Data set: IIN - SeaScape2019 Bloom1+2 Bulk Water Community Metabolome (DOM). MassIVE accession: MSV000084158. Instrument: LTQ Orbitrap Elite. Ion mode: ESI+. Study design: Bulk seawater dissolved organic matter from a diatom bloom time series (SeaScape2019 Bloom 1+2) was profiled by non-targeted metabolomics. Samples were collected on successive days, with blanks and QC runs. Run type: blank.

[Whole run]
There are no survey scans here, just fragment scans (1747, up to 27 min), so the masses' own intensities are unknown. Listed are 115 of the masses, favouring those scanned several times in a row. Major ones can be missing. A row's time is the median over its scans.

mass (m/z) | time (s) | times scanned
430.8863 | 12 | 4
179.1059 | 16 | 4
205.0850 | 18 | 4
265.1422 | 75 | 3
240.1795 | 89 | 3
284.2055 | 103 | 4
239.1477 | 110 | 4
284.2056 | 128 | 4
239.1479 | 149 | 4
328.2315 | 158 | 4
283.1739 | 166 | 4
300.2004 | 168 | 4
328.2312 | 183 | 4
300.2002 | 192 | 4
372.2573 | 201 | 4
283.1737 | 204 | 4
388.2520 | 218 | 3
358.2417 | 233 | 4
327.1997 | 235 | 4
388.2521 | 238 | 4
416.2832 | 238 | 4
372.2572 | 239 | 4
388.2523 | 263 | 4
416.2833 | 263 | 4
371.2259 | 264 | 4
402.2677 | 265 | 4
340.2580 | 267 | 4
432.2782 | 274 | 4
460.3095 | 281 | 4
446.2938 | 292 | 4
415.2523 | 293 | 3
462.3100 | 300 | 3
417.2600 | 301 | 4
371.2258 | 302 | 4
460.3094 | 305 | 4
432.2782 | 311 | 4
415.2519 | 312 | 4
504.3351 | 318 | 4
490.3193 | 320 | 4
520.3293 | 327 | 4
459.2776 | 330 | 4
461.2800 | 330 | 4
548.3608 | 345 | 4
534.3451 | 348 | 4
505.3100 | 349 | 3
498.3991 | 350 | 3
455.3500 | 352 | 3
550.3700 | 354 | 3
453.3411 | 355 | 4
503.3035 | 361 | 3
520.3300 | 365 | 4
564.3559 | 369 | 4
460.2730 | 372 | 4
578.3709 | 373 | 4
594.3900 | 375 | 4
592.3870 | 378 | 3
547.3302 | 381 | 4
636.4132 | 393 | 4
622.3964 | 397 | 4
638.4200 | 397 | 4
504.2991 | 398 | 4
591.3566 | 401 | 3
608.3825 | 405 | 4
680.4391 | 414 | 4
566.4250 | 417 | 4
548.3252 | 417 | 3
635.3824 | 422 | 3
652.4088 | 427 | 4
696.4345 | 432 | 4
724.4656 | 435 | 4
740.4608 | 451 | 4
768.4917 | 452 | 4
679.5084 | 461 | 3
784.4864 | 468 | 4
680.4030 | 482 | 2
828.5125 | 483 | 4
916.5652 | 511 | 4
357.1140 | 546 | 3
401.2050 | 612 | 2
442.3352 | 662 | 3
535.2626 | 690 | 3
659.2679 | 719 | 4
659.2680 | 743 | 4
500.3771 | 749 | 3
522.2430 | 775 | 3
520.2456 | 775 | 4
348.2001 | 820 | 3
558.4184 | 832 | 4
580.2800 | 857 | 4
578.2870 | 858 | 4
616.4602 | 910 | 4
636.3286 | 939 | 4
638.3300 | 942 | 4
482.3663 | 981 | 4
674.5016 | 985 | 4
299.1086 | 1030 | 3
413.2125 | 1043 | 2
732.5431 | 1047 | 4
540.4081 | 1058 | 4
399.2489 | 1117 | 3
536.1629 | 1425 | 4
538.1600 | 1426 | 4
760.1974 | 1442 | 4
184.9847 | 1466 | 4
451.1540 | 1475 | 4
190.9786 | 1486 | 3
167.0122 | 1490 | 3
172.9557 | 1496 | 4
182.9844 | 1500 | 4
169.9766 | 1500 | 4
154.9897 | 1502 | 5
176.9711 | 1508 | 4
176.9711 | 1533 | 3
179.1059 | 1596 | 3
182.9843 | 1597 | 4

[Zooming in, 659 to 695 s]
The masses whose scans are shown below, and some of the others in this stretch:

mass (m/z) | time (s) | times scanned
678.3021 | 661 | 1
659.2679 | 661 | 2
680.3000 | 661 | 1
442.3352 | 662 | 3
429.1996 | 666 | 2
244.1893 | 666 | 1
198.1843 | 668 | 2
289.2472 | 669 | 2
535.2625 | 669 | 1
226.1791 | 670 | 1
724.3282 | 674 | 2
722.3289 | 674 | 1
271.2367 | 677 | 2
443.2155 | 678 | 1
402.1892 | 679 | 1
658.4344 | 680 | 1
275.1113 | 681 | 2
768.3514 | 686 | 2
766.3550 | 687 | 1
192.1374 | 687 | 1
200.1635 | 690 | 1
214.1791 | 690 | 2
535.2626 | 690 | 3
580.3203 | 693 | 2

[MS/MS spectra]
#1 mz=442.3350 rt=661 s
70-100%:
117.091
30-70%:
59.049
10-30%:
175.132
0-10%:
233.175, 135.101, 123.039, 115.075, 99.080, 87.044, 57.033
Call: Likely PPG (7), CC(O)COC(C)COC(C)COC(C)COC(C)COC(C)COC(C)CO (C21H44O8, [M+NH4]+). (p = 0.85).
Ranked candidates for C21H44O8 [M+NH4]+: PPG (7), CC(O)COC(C)COC(C)COC(C)COC(C)COC(C)COC(C)CO 0.85; CC(O)COCC(C)OCC(C)OCC(C)OCC(C)OCC(C)OCC(C)O 0.03; other 0.12
Assigned peaks: 59.049 C3H7O+; 99.080 C6H11O+; 115.075 C6H11O2+; 117.091 C6H13O2+; 175.132 C9H19O3+; 233.175 C12H25O4+

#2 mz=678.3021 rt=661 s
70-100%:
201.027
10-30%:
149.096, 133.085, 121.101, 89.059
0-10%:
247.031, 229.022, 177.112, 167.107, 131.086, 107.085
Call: Small ions: 149.096 C10H13O+, 133.085 C6H13O3+, 121.101 C9H13+, 89.059 C4H9O2+. Formula: undetermined. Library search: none.

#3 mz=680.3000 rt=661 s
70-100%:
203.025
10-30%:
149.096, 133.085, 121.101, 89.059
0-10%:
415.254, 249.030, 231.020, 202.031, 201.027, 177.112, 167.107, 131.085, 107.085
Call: Small ions: 149.096 C10H13O+, 133.085 C6H13O3+, 121.101 C9H13+, 89.059 C4H9O2+. Formula: undetermined. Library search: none.

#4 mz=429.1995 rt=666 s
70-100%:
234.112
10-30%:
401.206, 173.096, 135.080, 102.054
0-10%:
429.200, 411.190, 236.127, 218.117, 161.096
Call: Likely formula C23H28N2O6 ([M+H]+, ion C23H29N2O6+). (p = 0.83).
Ranked candidates for C23H28N2O6 [M+H]+: CC(C)(c1ccc(OCC(O)CNC=O)cc1)c1ccc(OCC2CNC(=O)O2)cc1 (in silico) 0.15; other 0.85
Assigned peaks: 102.054 C4H8NO2+; 135.080 C9H11O+; 173.096 C12H13O+; 234.112 C13H16NO3+ loss of C10H13NO3; 401.206 C22H29N2O5+ loss of CO; 411.190 C23H27N2O5+ loss of H2O; 429.200 C23H29N2O6+ (precursor)

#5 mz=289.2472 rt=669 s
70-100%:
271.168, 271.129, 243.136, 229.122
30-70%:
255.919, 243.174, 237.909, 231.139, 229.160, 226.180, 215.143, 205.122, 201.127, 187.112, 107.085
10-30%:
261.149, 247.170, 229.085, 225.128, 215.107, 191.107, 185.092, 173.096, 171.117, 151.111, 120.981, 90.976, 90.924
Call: Best ion formula, uncertain: C15H33N2O3+. This spectrum alone may not be enough to confirm it.

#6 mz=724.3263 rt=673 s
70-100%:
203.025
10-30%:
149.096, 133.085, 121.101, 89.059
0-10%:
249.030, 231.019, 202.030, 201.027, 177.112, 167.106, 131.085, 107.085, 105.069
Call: Small ions: 149.096 C10H13O+, 133.085 C6H13O3+, 121.101 C9H13+, 89.059 C4H9O2+. Formula: undetermined. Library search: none.

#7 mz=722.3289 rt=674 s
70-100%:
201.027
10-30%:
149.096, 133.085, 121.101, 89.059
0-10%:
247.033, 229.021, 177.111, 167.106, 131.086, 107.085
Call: Small ions: 149.096 C10H13O+, 133.085 C6H13O3+, 121.101 C9H13+, 89.059 C4H9O2+. Formula: undetermined. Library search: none.

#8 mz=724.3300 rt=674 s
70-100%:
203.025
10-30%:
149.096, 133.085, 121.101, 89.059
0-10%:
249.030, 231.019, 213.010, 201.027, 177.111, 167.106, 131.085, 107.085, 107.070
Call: Small ions: 149.096 C10H13O+, 133.085 C6H13O3+, 121.101 C9H13+, 89.059 C4H9O2+. Formula: undetermined. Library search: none.

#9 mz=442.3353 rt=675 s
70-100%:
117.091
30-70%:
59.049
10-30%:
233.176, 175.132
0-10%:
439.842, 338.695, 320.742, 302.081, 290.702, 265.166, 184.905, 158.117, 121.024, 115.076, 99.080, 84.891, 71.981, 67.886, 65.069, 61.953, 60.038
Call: Likely PPG (7), CC(O)COC(C)COC(C)COC(C)COC(C)COC(C)COC(C)CO (C21H44O8, [M+NH4]+). (p = 0.82).
Ranked candidates for C21H44O8 [M+NH4]+: PPG (7), CC(O)COC(C)COC(C)COC(C)COC(C)COC(C)COC(C)CO 0.82; CC(O)COCC(C)OCC(C)OCC(C)OCC(C)OCC(C)OCC(C)O 0.03; other 0.15
Assigned peaks: 59.049 C3H7O+; 115.076 C6H11O2+; 117.091 C6H13O2+; 158.117 C8H16NO2+; 175.132 C9H19O3+; 233.176 C15H23NO+•

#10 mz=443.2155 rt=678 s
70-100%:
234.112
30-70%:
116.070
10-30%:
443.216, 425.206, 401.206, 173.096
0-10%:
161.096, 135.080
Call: Ion formula C24H31N2O6+; adduct and structure open. (p = 0.99).
Assigned peaks: 116.070 C5H10NO2+; 173.096 C12H13O+; 234.112 C13H16NO3+; 401.206 C22H29N2O5+ loss of C2H2O; 425.206 C24H29N2O5+ loss of H2O; 443.216 C24H31N2O6+ (precursor)

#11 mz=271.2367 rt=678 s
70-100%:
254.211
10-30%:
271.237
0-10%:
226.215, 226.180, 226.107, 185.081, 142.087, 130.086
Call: Likely formula C15H30N2O2 ([M+H]+, ion C15H31N2O2+). (p = 0.90).
Assigned peaks: 226.180 C13H24NO2+ loss of C2H7N; 226.215 C14H28NO+ loss of CH3NO; 254.211 C15H28NO2+ loss of NH3; 271.237 C15H31N2O2+ (precursor)

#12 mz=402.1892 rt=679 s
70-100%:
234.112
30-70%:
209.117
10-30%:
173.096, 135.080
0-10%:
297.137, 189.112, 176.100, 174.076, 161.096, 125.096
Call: Likely formula C22H27NO6 ([M+H]+, ion C22H28NO6+). (p = 0.95). Likely class: Benzene and substituted derivatives.
Ranked candidates for C22H27NO6 [M+H]+: CC(C)(c1ccc(OCC(O)CO)cc1)c1ccc(OCC2CNC(=O)O2)cc1 (in silico) 0.22; other 0.78
Assigned peaks: 135.080 C9H11O+; 161.096 C11H13O+; 173.096 C12H13O+; 189.112 C9H17O4+; 209.117 C12H17O3+ loss of C10H11NO3; 234.112 C13H16NO3+ loss of C9H12O3

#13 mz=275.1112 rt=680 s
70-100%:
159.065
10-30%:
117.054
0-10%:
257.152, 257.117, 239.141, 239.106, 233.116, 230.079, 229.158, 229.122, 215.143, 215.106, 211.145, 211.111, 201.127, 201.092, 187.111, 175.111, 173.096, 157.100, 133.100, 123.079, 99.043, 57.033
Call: Best ion formula, uncertain: C12H19O7+. (p = 0.57).
Ranked candidates for C12H18O7 [M+H]+: 2,3-diacetyloxypropyl 4-oxopentanoate, CC(=O)CCC(=O)OCC(COC(C)=O)OC(C)=O 0.09; CC(=O)CCC(=O)OC(COC(C)=O)COC(C)=O (in silico) 0.08; other 0.83
Assigned peaks: 57.033 C3H5O+; 117.054 C5H9O3+ loss of C7H10O4; 159.065 C7H11O4+ loss of C5H8O3

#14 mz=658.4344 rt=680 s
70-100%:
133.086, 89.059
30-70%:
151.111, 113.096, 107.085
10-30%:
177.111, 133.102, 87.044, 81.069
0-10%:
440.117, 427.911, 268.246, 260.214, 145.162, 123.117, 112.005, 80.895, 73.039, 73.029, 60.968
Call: Best ion formula, uncertain: C31H64NO13+. (p = 0.59).
Assigned peaks: 73.029 C3H5O2+; 81.069 C6H9+; 87.044 C4H7O2+; 89.059 C4H9O2+; 107.085 C8H11+; 113.096 C7H13O+; 123.117 C9H15+; 133.086 C6H13O3+; 133.102 C10H13+; 151.111 C10H15O+; 177.111 C8H17O4+

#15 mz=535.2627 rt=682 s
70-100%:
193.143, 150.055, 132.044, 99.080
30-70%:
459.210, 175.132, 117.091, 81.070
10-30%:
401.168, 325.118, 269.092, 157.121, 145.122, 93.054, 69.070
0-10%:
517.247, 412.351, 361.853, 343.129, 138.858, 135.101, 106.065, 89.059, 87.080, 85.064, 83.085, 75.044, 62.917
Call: Likely formula C27H38N2O9 ([M+H]+, ion C27H39N2O9+). (p = 0.75).
Assigned peaks: 69.070 C5H9+; 75.044 C3H7O2+; 81.070 C6H9+; 83.085 C6H11+; 85.064 C5H9O+; 87.080 C5H11O+; 89.059 C4H9O2+; 93.054 C3H9O3+; 99.080 C6H11O+; 106.065 C7H8N+; 117.091 C6H13O2+; 132.044 C8H6NO+; 135.101 C6H15O3+; 145.122 C8H17O2+; 150.055 C8H8NO2+; 157.121 C9H17O2+; 175.132 C9H19O3+; 193.143 C9H21O4+; 401.168 C18H27NO9+•; 459.210 C24H31N2O7+ loss of C3H8O2

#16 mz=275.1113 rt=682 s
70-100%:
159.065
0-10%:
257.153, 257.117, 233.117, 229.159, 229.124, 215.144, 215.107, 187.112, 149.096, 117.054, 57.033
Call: Best ion formula, uncertain: C12H19O7+. (p = 0.57).
Ranked candidates for C12H18O7 [M+H]+: 2,3-diacetyloxypropyl 4-oxopentanoate, CC(=O)CCC(=O)OCC(COC(C)=O)OC(C)=O 0.09; CC(=O)CCC(=O)OC(COC(C)=O)COC(C)=O (in silico) 0.08; other 0.83
Assigned peaks: 57.033 C3H5O+; 117.054 C5H9O3+ loss of C7H10O4; 159.065 C7H11O4+ loss of C5H8O3

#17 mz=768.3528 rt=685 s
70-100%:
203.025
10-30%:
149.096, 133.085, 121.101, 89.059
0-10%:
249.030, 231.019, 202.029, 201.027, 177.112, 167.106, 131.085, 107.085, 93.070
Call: Small ions: 149.096 C10H13O+, 133.085 C6H13O3+, 121.101 C9H13+, 89.059 C4H9O2+. Formula: undetermined. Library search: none.

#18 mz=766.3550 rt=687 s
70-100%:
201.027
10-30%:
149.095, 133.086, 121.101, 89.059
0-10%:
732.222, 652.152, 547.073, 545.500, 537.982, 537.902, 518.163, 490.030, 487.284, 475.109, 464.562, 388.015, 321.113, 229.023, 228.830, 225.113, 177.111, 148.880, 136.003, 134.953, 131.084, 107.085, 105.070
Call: Small ions: 149.095 C10H13O+, 133.086 C6H13O3+, 121.101 C9H13+, 89.059 C4H9O2+. Formula: undetermined. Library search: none.

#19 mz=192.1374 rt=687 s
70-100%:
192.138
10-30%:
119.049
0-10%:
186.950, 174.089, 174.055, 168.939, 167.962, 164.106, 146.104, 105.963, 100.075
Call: Ion formula C12H18NO+; adduct and structure open. (p = 1.00). Likely class: Benzene and substituted derivatives.
Assigned peaks: 100.075 C5H10NO+ loss of C7H8; 119.049 C8H7O+ loss of C4H11N; 164.106 C10H14NO+ loss of C2H4; 192.138 C12H18NO+ (precursor)

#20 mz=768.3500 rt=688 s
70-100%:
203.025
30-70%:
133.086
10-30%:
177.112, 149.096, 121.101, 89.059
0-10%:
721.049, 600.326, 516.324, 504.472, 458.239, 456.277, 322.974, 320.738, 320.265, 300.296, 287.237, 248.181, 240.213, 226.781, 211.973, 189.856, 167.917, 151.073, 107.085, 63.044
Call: Small ions: 149.096 C10H13O+, 133.086 C6H13O3+, 121.101 C9H13+, 107.085 C8H11+, 89.059 C4H9O2+. Formula: undetermined. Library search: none.

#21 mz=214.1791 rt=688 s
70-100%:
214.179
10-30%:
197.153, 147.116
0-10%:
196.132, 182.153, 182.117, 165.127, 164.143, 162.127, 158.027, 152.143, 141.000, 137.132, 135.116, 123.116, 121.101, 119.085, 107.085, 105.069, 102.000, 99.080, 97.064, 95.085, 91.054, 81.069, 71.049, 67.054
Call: Ion formula C12H24NO2+; adduct and structure open. (p = 0.99).
Assigned peaks: 67.054 C5H7+ loss of C7H17NO2; 71.049 C4H7O+ loss of C8H17NO; 81.069 C6H9+ loss of C6H15NO2; 91.054 C7H7+; 95.085 C7H11+ loss of C5H13NO2; 97.064 C6H9O+ loss of C6H15NO; 99.080 C6H11O+ loss of C6H13NO; 105.069 C8H9+; 107.085 C8H11+; 119.085 C9H11+; 121.101 C9H13+; 123.116 C9H15+ loss of C3H9NO2; 135.116 C10H15+; 137.132 C10H17+ loss of C2H7NO2; 147.116 C11H15+; 152.143 C10H18N+ loss of C2H6O2; 162.127 C11H16N+; 164.143 C11H18N+; 165.127 C11H17O+; 182.153 C11H20NO+ loss of CH4O; 197.153 C12H21O2+ loss of NH3; 214.179 C12H24NO2+ (precursor)

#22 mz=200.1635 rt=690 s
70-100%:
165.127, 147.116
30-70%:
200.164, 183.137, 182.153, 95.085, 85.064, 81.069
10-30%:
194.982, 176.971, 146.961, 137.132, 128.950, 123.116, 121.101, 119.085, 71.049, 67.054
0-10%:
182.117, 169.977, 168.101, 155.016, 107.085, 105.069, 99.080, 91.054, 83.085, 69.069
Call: Ion formula C11H22NO2+; adduct and structure open. (p = 0.96).
Assigned peaks: 67.054 C5H7+ loss of C6H15NO2; 69.069 C5H9+ loss of C6H13NO2; 71.049 C4H7O+ loss of C7H15NO; 81.069 C6H9+ loss of C5H13NO2; 83.085 C6H11+ loss of C5H11NO2; 85.064 C5H9O+ loss of C6H13NO; 91.054 C7H7+; 95.085 C7H11+ loss of C4H11NO2; 99.080 C6H11O+ loss of C5H11NO; 105.069 C8H9+; 107.085 C8H11+; 119.085 C9H11+; 121.101 C9H13+; 123.116 C9H15+ loss of C2H7NO2; 137.132 C10H17+ loss of CH5NO2; 147.116 C11H15+ loss of 2 H2O + NH3; 165.127 C11H17O+ loss of H2O + NH3; 182.153 C11H20NO+ loss of H2O; 183.137 C11H19O2+ loss of NH3; 200.164 C11H22NO2+ (precursor)

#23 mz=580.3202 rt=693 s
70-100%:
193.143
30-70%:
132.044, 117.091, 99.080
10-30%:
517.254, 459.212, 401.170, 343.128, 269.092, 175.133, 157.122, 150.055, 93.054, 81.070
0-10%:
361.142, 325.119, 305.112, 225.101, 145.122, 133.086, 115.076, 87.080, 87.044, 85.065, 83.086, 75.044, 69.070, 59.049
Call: Small ions: 157.122 C9H17O2+, 145.122 C8H17O2+, 117.091 C6H13O2+, 99.080 C6H11O+, 93.054 C3H9O3+, 87.080 C5H11O+, 85.065 C5H9O+, 81.070 C6H9+, 75.044 C3H7O2+, 69.070 C5H9+. Formula: undetermined. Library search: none.

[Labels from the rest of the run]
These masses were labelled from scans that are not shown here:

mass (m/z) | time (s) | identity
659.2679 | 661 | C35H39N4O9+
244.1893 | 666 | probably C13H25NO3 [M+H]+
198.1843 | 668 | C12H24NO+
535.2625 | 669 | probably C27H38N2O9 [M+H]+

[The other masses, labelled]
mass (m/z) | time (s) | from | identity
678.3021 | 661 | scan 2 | not assigned
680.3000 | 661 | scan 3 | not assigned
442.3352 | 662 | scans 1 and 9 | likely PPG (7), C21H44O8 [M+NH4]+, usually a lab contaminant
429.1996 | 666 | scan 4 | probably C23H28N2O6 [M+H]+
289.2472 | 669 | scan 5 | tentatively C15H33N2O3+
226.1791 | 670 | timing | probably [M+H-H2O]+ of the molecule that gives 244.1893 (C13H25NO3)
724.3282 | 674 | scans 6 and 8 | not assigned
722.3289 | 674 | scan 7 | not assigned
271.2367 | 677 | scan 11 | probably C15H30N2O2 [M+H]+
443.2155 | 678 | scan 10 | C24H31N2O6+
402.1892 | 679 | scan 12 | probably C22H27NO6 [M+H]+
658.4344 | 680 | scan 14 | tentatively C31H64NO13+
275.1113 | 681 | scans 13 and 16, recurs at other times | tentatively C12H19O7+ (perhaps background, or a peak's tail)
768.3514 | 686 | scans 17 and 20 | not assigned
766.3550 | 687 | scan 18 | not assigned
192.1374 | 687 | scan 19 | C12H18NO+
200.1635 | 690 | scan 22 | C11H22NO2+
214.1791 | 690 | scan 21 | C12H24NO2+
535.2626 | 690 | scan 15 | probably C27H38N2O9 [M+H]+
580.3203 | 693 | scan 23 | not assigned

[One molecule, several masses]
- At 666 s, 2 masses probably come from one molecule, C13H25NO3: 244.1893 [M+H]+ and 226.1791 [M+H-H2O]+.